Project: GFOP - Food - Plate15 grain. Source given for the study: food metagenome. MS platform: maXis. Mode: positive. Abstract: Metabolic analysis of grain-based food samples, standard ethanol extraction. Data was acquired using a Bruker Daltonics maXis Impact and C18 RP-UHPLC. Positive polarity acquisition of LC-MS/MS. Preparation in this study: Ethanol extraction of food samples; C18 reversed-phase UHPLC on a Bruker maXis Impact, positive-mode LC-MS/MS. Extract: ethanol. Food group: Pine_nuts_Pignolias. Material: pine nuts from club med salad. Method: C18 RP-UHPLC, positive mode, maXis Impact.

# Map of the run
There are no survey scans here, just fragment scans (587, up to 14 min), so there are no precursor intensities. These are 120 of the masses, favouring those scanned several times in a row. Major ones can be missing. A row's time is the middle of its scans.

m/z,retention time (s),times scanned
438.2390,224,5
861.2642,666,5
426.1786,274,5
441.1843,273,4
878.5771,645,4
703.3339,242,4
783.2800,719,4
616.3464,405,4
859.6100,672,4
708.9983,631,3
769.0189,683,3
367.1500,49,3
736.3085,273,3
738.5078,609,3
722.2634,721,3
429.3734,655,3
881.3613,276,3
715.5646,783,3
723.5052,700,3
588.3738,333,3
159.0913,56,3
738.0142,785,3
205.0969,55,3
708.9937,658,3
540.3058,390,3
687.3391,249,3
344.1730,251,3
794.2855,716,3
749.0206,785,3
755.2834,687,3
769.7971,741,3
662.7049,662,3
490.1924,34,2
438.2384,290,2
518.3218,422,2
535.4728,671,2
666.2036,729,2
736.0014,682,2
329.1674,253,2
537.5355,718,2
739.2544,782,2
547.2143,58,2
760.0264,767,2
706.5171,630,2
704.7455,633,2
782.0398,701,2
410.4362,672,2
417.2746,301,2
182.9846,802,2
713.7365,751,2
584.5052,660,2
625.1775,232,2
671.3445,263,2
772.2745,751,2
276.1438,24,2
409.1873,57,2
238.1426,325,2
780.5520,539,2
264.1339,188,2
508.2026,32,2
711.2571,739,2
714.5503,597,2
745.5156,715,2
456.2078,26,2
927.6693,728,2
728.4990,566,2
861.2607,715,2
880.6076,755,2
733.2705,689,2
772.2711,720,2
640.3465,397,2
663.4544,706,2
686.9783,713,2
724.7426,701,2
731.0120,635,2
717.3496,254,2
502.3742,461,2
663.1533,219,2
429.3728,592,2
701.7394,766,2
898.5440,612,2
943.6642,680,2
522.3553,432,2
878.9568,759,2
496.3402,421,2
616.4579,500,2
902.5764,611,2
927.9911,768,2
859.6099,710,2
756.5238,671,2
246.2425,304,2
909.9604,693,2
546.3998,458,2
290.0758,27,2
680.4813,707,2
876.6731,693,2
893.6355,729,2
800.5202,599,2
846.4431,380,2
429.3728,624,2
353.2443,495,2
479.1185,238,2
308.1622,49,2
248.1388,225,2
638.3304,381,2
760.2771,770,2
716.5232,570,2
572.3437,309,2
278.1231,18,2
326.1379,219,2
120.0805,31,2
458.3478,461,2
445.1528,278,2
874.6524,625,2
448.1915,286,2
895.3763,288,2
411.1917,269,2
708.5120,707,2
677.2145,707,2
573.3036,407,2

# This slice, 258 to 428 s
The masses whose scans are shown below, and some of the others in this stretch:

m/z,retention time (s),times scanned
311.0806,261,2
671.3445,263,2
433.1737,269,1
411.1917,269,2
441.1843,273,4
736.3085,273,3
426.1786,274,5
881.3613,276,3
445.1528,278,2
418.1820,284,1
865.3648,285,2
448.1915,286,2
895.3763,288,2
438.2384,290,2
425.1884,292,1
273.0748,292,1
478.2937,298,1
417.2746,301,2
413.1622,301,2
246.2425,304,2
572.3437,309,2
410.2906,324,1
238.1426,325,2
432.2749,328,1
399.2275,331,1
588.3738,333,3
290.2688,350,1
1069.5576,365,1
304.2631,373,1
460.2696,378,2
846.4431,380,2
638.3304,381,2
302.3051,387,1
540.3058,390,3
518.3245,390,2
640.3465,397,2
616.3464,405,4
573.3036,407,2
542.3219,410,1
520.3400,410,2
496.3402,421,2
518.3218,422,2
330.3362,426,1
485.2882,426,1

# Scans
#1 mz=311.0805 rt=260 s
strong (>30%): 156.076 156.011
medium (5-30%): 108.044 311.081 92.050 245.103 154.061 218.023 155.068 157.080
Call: [M+H]+ of C12H14N4O4S, probably Sulfadimethoxine, COc1cc(NS(=O)(=O)c2ccc(N)cc2)nc(OC)n1. Likely class: Benzene and substituted derivatives.
Candidates for C12H14N4O4S [M+H]+, with the chance of each:
  Sulfadimethoxine, COc1cc(NS(=O)(=O)c2ccc(N)cc2)nc(OC)n1 0.79
  sulphamoprine, COc1cc(OC)nc(NS(=O)(=O)c2ccc(N)cc2)n1 0.09
  Sulfadoxine, COc1ncnc(NS(=O)(=O)c2ccc(N)cc2)c1OC 0.05
  other 0.07
Assigned peaks:
  92.050 C6H6N+ from *c1ccc(N)cc1
  108.044 C6H6NO+
  154.061 C6H8N3O2+ from *Nc1cc(OC)nc(OC)n1
  156.011 C6H6NO2S+ from *S(=O)(=O)c1ccc(N)cc1
  156.076 C6H10N3O2+ from *Nc1cc(OC)nc(OC)n1
  218.023 C6H8N3O4S+ from *S(=O)(=O)Nc1cc(OC)nc(OC)n1
  245.103 C12H13N4O2+
  311.081 precursor

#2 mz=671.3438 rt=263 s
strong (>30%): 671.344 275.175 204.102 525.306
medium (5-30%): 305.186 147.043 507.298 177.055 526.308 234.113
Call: Ion C38H47N4O7+, likely [M+H]+ of C38H46N4O7; structure open. Likely class: Cinnamic acids and derivatives.
Candidates for C38H46N4O7 [M+H]+, with the chance of each:
  COc1cc(C=CC(=O)NCCCN(CCCCNCCCNC(=O)C=Cc2ccc(O)cc2)C(=O)C=Cc2ccc(O)cc2)ccc1O (in silico) 0.09
  COc1cc(C=CC(=O)N(CCCCNCCCNC(=O)C=Cc2ccc(O)cc2)CCCNC(=O)C=Cc2ccc(O)cc2)ccc1O (in silico) 0.06
  other 0.85
Assigned peaks:
  147.043 C9H7O2+
  177.055 C10H9O3+
  204.102 C12H14NO2+
  234.113 C13H16NO3+
  275.175 C16H23N2O2+
  305.186 C17H25N2O3+
  507.298 C34H39N2O2+
  525.306 C29H41N4O5+
  671.344 precursor

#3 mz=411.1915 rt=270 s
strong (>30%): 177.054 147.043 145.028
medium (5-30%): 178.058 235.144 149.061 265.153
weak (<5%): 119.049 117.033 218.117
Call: [M+H]+ of C23H26N2O5, probably COc1cc(C=CC(=O)NCCCCNC(=O)C=Cc2ccc(O)cc2)ccc1O.
Candidates for C23H26N2O5 [M+H]+, with the chance of each:
  COc1cc(C=CC(=O)NCCCCNC(=O)C=Cc2ccc(O)cc2)ccc1O 0.72
  Coumaroyl feruloylputrescine, COc1cc(C=CC(=O)N(CCCCN)C(=O)C=Cc2ccc(O)cc2)ccc1O 0.04
  other 0.24
Assigned peaks:
  119.049 C8H7O+ from *C=Cc1ccc(O)cc1
  145.028 C9H5O2+
  147.043 C9H7O2+ coumaroyl acylium
  177.054 C10H9O3+ feruloyl acylium
  235.144 C13H19N2O2+ from *NCCCCNC(=O)C=Cc1ccc(O)cc1
  265.153 C14H21N2O3+

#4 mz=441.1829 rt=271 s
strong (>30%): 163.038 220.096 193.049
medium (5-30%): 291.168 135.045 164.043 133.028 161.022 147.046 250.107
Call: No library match. Tentative formulas, best first: C24H26FN2O5+ 0.08.

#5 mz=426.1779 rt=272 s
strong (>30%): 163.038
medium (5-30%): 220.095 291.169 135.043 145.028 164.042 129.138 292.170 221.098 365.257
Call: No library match. Tentative formulas, best first: C21H24N5O5+ 0.16. Low-mass fragments fit 129.138 C7H17N2+.

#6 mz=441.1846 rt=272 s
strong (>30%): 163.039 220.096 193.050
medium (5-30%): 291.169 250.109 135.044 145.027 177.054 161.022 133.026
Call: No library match. Formula: undetermined.

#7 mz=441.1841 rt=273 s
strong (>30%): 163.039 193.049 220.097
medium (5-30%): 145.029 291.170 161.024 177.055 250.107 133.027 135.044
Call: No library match. Formula: undetermined.

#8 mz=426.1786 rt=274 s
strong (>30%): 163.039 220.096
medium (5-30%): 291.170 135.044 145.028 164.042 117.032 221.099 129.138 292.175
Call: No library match. Tentative formulas, best first: C20H29ClN3O5+ 0.09. Low-mass fragments fit 129.138 C7H17N2+.

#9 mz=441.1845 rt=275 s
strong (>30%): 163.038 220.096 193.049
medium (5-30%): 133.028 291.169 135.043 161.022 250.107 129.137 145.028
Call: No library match. Tentative formulas, best first: C19H26N6NaO5+ 0.37. Low-mass fragments fit 129.137 C7H17N2+.

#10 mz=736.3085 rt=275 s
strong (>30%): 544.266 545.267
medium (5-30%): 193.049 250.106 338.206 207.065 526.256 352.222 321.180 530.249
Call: Ion C38H46N3O12+, likely [M+H]+ of C38H45N3O12; structure open. Likely class: Cinnamic acids and derivatives.
Candidates for C38H45N3O12 [M+H]+, with the chance of each:
  N(1),N(5)-dihydroxyferuloyl-N(10)-sinapoyl spermidine, COc1cc(C=CC(=O)NCCCN(CCCCNC(=O)C=Cc2cc(OC)c(O)c(OC)c2)C(=O)C=Cc2cc(O)c(O)c(OC)c2)cc(O)c1O 0.43
  COc1cc(C=CC(=O)NCCCCN(CCCNC(=O)C=Cc2cc(OC)c(O)c(OC)c2)C(=O)C=Cc2cc(O)c(O)c(OC)c2)cc(O)c1O 0.20
  other 0.37
Assigned peaks:
  193.049 C10H9O4+
  207.065 C11H11O4+
  250.106 C13H16NO4+
  321.180 C17H25N2O4+
  338.206 C17H28N3O4+
  352.222 C18H30N3O4+

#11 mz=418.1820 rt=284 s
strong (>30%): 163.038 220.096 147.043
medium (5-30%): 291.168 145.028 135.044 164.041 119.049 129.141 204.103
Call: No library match. Tentative formulas, best first: C17H28N3O9+ 0.34.

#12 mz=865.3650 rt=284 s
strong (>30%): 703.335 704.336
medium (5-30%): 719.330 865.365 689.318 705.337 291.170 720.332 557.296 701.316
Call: Ion formula probably C47H53N4O12+.
Assigned peaks:
  291.170 C16H23N2O3+
  865.365 precursor

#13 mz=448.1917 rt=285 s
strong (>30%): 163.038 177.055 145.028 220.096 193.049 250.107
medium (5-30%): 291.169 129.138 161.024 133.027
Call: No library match. Tentative formulas, best first: C18H30N3O10+ 0.21. Low-mass fragments fit 129.138 C7H17N2+.

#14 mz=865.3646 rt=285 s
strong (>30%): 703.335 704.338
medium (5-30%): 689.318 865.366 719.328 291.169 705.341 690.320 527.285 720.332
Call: Ion formula probably C47H53N4O12+.
Assigned peaks:
  291.169 C16H23N2O3+
  865.366 precursor

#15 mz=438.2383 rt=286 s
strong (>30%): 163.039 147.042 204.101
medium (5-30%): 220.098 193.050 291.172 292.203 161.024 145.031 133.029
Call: Likely Dicoumaroyl Spermidine, O=C(C=Cc1ccc(O)cc1)NCCCCNCCCNC(=O)C=Cc1ccc(O)cc1 or a close isomer (C25H31N3O4, [M+H]+).
Candidates for C25H31N3O4 [M+H]+, with the chance of each:
  Dicoumaroyl Spermidine, O=C(C=Cc1ccc(O)cc1)NCCCCNCCCNC(=O)C=Cc1ccc(O)cc1 0.41
  O=C(C=Cc1ccccc1)NCCCCNCCCNC(=O)C=Cc1ccc(O)c(O)c1 (in silico) 0.04
  NCCCNCCCCN(C(=O)C=Cc1ccc(O)cc1)C(=O)C=Cc1ccc(O)cc1 0.03
  other 0.52
Assigned peaks:
  133.029 C8H5O2+
  147.042 C7H5N3O+•
  163.039 C9H7O3+
  193.050 C10H9O4+
  204.101 C12H14NO2+
  220.098 C15H12N2+•
  292.203 C18H28O3+•

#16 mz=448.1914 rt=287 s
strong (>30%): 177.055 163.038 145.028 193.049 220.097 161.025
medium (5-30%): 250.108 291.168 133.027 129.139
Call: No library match. Tentative formulas, best first: C18H30N3O10+ 0.11; C22H30N3O5S+ 0.08. Low-mass fragments fit 129.139 C7H17N2+.

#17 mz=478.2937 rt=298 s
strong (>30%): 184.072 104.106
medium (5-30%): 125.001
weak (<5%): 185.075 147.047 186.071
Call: lysophosphatidylcholine; LPC 15:2; C23H44NO7P; [M+H]+. The chain is known only by its carbons and double bonds.
Assigned peaks:
  104.106 C5H14NO+
  184.072 C5H15NO4P+

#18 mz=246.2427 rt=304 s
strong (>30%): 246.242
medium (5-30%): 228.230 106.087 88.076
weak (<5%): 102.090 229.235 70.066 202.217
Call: Ion formula C14H32NO2+; adduct and structure open. This scan alone may not settle the call.

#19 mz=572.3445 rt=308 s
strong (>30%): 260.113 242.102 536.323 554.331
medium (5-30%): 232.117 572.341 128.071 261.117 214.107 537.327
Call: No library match. Formula: undetermined. Precursor loses H2O to 554.331, 2 H2O to 536.323.

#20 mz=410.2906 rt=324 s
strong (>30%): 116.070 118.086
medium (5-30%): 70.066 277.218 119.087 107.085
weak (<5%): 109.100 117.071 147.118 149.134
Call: Ion formula probably C23H40NO5+. Likely class: Carboxylic acids and derivatives.
Assigned peaks:
  107.085 C8H11+
  109.100 C8H13+
  116.070 C5H10NO2+
  118.086 C5H12NO2+

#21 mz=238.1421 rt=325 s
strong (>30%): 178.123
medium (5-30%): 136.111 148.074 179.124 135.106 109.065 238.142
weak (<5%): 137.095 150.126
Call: Ion C13H20NO3+, likely [M+H]+ of C13H19NO3; structure open.
Assigned peaks:
  109.065 C7H9O+
  136.111 C9H14N+
  137.095 C9H13O+
  148.074 C9H10NO+
  178.123 C11H16NO+
  238.142 precursor

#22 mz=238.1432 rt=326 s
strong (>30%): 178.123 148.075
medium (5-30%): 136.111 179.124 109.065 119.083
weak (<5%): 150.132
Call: Ion C13H20NO3+, likely [M+H]+ of C13H19NO3; structure open.
Assigned peaks:
  109.065 C7H9O+
  136.111 C9H14N+
  148.075 C9H10NO+
  178.123 C11H16NO+

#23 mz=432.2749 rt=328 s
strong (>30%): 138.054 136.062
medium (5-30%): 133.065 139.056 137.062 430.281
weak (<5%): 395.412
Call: Ion formula probably C23H39NNaO5+. This ion alone may not settle the call.
Assigned peaks:
  133.065 C9H9O+
  138.054 C7H8NO2+

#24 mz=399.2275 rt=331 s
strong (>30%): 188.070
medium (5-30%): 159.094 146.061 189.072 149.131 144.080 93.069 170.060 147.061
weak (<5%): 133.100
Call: Ion C23H31N2O4+, likely [M+H]+ of C23H30N2O4; structure open.
Assigned peaks:
  93.069 C7H9+
  133.100 C10H13+
  144.080 C10H10N+
  149.131 C11H17+
  170.060 C11H8NO+
  188.070 C11H10NO2+

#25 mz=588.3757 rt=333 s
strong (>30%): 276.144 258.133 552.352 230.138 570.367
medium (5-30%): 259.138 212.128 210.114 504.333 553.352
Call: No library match. Formula: undetermined. Precursor loses 2 H2O to 552.352.

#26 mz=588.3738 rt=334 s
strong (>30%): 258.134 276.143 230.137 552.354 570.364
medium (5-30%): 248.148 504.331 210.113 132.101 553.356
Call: C30H54NO10+ fits the precursor's mass; [M+H]+ of C30H53NO10. Structure not assigned.
Assigned peaks:
  132.101 C6H14NO2+
  210.113 C11H16NO3+
  230.137 C11H20NO4+
  248.148 C11H22NO5+
  258.134 C12H20NO5+
  276.143 C12H22NO6+
  504.331 C29H46NO6+
  552.354 C30H50NO8+
  570.364 C30H52NO9+

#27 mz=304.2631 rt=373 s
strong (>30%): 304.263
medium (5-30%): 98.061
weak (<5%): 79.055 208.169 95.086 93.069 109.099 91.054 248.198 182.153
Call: Ion formula C20H34NO+; adduct and structure open.

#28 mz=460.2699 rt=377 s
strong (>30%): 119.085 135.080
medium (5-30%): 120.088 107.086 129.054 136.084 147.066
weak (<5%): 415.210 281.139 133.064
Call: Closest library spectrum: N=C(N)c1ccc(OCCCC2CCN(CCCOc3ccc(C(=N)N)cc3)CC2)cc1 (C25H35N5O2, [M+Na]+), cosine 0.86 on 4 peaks; too weak to name it. Formula: undetermined. Low-mass fragments fit 119.085 C9H11+, 107.086 C8H11+.

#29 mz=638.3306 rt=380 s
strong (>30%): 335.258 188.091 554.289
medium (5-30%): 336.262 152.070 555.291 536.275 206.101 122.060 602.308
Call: [M+H]+ of C29H52NO12P; a weak lead is Hexosyl LPE 18:3, CCC=CCC=CCC=CCCCCCCCC(=O)OC(CO)COP(=O)(O)OCCNC1OC(CO)C(O)C(O)C1O or something close to it. Likely class: Glycerophospholipids.
Candidates for C29H52NO12P [M+H]+, with the chance of each:
  Hexosyl LPE 18:3, CCC=CCC=CCC=CCCCCCCCC(=O)OC(CO)COP(=O)(O)OCCNC1OC(CO)C(O)C(O)C1O 0.19
  CCC=CCC=CCC=CCCCCCCCC(=O)OCC(O)COP(=O)(O)OCCNCC1(O)OCC(O)C(O)C1O (in silico) 0.07
  CCC=CCC=CCC=CCCCCCCCC(=O)OC(CO)COP(=O)(O)OCCNCC1(O)OCC(O)C(O)C1O (in silico) 0.04
  other 0.70
Assigned peaks:
  122.060 C7H8NO+
  152.070 C8H10NO2+
  188.091 C8H14NO4+
  206.101 C8H16NO5+
  335.258 C21H35O3+
  536.275 C28H43NO7P+
  554.289 C28H45NO8P+
  602.308 C29H49NO10P+

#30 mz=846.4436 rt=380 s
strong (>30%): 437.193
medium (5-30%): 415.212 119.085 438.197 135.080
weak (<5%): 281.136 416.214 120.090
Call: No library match. Formula: undetermined. Low-mass fragments fit 135.080 C9H11O+, 119.085 C9H11+.

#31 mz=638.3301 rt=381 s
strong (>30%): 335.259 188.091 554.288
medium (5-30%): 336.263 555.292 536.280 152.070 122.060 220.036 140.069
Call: [M+H]+ of C29H52NO12P; a weak lead is Hexosyl LPE 18:3, CCC=CCC=CCC=CCCCCCCCC(=O)OC(CO)COP(=O)(O)OCCNC1OC(CO)C(O)C(O)C1O or something close to it. Likely class: Glycerophospholipids.
Candidates for C29H52NO12P [M+H]+, with the chance of each:
  Hexosyl LPE 18:3, CCC=CCC=CCC=CCCCCCCCC(=O)OC(CO)COP(=O)(O)OCCNC1OC(CO)C(O)C(O)C1O 0.19
  CCC=CCC=CCC=CCCCCCCCC(=O)OCC(O)COP(=O)(O)OCCNCC1(O)OCC(O)C(O)C1O (in silico) 0.07
  CCC=CCC=CCC=CCCCCCCCC(=O)OC(CO)COP(=O)(O)OCCNCC1(O)OCC(O)C(O)C1O (in silico) 0.04
  other 0.70
Assigned peaks:
  122.060 C7H8NO+
  140.069 C7H10NO2+
  152.070 C8H10NO2+
  188.091 C8H14NO4+
  220.036 C7H11NO5P+
  335.259 C21H35O3+
  536.280 C21H47NO12P+
  554.288 C28H45NO8P+

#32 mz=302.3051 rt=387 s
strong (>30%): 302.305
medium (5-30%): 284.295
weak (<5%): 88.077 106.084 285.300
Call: Ion formula C18H40NO2+; adduct and structure open.
Assigned peaks:
  284.295 C18H38NO+
  302.305 precursor

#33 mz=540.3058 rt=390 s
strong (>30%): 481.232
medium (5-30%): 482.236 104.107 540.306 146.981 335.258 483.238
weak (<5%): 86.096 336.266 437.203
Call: Ion C26H48NNaO7P+, likely [M+Na]+ of C26H48NO7P; structure open. Likely class: Glycerophospholipids.
Assigned peaks:
  104.107 C5H14NO+
  146.981 C2H5NaO4P+
  335.258 C21H35O3+
  481.232 C23H39NaO7P+
  540.306 precursor

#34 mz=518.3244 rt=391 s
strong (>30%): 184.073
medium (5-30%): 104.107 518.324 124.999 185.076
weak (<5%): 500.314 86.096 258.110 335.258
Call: Elutes with scan 33, and the two masses fit one molecule, C26H48NO7P, as [M+Na]+ there and [M+H]+ here. Level 3: LPC 18:3 | C26H48NO7P | [M+H]+.
Assigned peaks:
  104.107 C5H14NO+
  124.999 C2H6O4P+
  184.073 C5H15NO4P+
  500.314 C26H47NO6P+
  518.324 precursor

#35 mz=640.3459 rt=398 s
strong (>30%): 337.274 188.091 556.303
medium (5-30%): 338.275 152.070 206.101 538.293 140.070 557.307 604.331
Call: Ion C29H55NO12P+, likely [M+H]+ of C29H54NO12P; structure open. Likely class: Glycerophospholipids.
Candidates for C29H54NO12P [M+H]+, with the chance of each:
  CCCCCC=CCC=CCCCCCCCC(=O)OCC(O)COP(=O)(O)OCCNCC1(O)OCC(O)C(O)C1O 0.44
  CCCCCC=CCC=CCCCCCCCC(=O)OC(CO)COP(=O)(O)OCCNCC1(O)OCC(O)C(O)C1O 0.27
  Hexosyl LPE 18:2, CCCCCC=CCC=CCCCCCCCC(=O)OC(CO)COP(=O)(O)OCCNC1OC(CO)C(O)C(O)C1O 0.06
  other 0.23
Assigned peaks:
  140.070 C7H10NO2+
  152.070 C8H10NO2+
  188.091 C8H14NO4+
  206.101 C8H16NO5+
  337.274 C21H37O3+
  538.293 C28H45NO7P+
  556.303 C28H47NO8P+

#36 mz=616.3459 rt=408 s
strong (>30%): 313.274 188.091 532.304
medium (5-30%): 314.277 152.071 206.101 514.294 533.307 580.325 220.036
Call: Ion C27H55NO12P+, likely [M+H]+ of C27H54NO12P; structure open.
Candidates for C27H54NO12P [M+H]+, with the chance of each:
  CCCCCCCCCCCCCCCC(=O)OCC(O)COP(=O)(O)OCCNCC1(O)OCC(O)C(O)C1O 0.41
  CCCCCCCCCCCCCCCC(=O)OC(CO)COP(=O)(O)OCCNCC1(O)OCC(O)C(O)C1O 0.13
  other 0.46
Assigned peaks:
  188.091 C8H14NO4+
  206.101 C8H16NO5+
  220.036 C7H11NO5P+
  313.274 C19H37O3+
  514.294 C26H45NO7P+
  532.304 C26H47NO8P+
  580.325 C27H51NO10P+

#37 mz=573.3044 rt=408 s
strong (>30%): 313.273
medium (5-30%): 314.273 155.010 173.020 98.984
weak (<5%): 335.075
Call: Likely the lipid LPI 16:0 (C25H49O12P, [M+H]+).
Assigned peaks:
  98.984 H4O4P+
  155.010 C3H8O5P+
  173.020 C3H10O6P+
  313.273 C19H37O3+
  335.075 C9H20O11P+

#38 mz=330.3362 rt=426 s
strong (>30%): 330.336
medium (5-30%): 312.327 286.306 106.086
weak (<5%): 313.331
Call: Ion formula C20H44NO2+; adduct and structure open. Likely class: Fatty Acyls.
Assigned peaks:
  312.327 C20H42NO+
  330.336 precursor

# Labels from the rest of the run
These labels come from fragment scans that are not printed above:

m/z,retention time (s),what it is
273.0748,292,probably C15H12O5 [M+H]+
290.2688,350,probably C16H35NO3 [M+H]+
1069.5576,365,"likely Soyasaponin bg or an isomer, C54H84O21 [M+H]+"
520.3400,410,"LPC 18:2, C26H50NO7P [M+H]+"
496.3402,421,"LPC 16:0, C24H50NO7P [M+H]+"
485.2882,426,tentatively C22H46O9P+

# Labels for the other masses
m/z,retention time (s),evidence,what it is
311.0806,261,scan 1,"likely Sulfadimethoxine, C12H14N4O4S [M+H]+, often an added standard"
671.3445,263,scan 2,probably C38H46N4O7 [M+H]+
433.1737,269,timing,probably [M+Na]+ of the molecule that gives 411.1917 (C23H26N2O5)
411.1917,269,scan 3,"likely COc1cc(C=CC(=O)NCCCCNC(=O)C=Cc2ccc(O)cc2)ccc1O, C23H26N2O5 [M+H]+"
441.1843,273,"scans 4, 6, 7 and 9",unknown
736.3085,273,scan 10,probably C38H45N3O12 [M+H]+
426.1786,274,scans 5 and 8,unknown
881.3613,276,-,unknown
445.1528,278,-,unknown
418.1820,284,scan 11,unknown
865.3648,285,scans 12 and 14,tentatively C47H53N4O12+
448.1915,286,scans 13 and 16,unknown
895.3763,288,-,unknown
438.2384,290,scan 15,"likely Dicoumaroyl Spermidine or an isomer, C25H31N3O4 [M+H]+"
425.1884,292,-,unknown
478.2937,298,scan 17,"LPC 15:2, C23H44NO7P [M+H]+"
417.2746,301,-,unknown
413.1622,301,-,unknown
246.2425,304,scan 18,probably C14H32NO2+
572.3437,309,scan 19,unknown
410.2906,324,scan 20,tentatively C23H40NO5+
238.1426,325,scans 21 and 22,probably C13H19NO3 [M+H]+
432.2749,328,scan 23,tentatively C23H39NNaO5+
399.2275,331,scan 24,probably C23H30N2O4 [M+H]+
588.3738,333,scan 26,probably C30H53NO10 [M+H]+
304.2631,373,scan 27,probably C20H34NO+
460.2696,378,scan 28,unknown
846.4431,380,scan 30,unknown
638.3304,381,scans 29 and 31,"tentatively Hexosyl LPE 18:3 or an isomer, C29H52NO12P [M+H]+"
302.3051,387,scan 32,C18H40NO2+
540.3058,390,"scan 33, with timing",probably [M+Na]+ of the molecule that gives 518.3245 (LPC 18:3)
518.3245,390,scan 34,"LPC 18:3, C26H48NO7P [M+H]+"
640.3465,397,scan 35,probably C29H54NO12P [M+H]+
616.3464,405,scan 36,probably C27H54NO12P [M+H]+
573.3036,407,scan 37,"likely LPI 16:0, C25H49O12P [M+H]+"
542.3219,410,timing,probably [M+Na]+ of the molecule that gives 520.3400 (LPC 18:2)
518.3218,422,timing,probably [M+Na]+ of the molecule that gives 496.3402 (LPC 16:0)
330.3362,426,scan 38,C20H44NO2+

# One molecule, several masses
- At 269 s, 2 masses probably come from one molecule, likely COc1cc(C=CC(=O)NCCCCNC(=O)C=Cc2ccc(O)cc2)ccc1O (C23H26N2O5): 411.1917 [M+H]+ and 433.1737 [M+Na]+.
- At 390 s, 2 masses probably come from one molecule, LPC 18:3 (C26H48NO7P): 518.3245 [M+H]+ and 540.3058 [M+Na]+.
- At 410 s, 2 masses probably come from one molecule, LPC 18:2 (C26H50NO7P): 520.3400 [M+H]+ and 542.3219 [M+Na]+.
- At 421 s, 2 masses probably come from one molecule, LPC 16:0 (C24H50NO7P): 496.3402 [M+H]+ and 518.3218 [M+Na]+.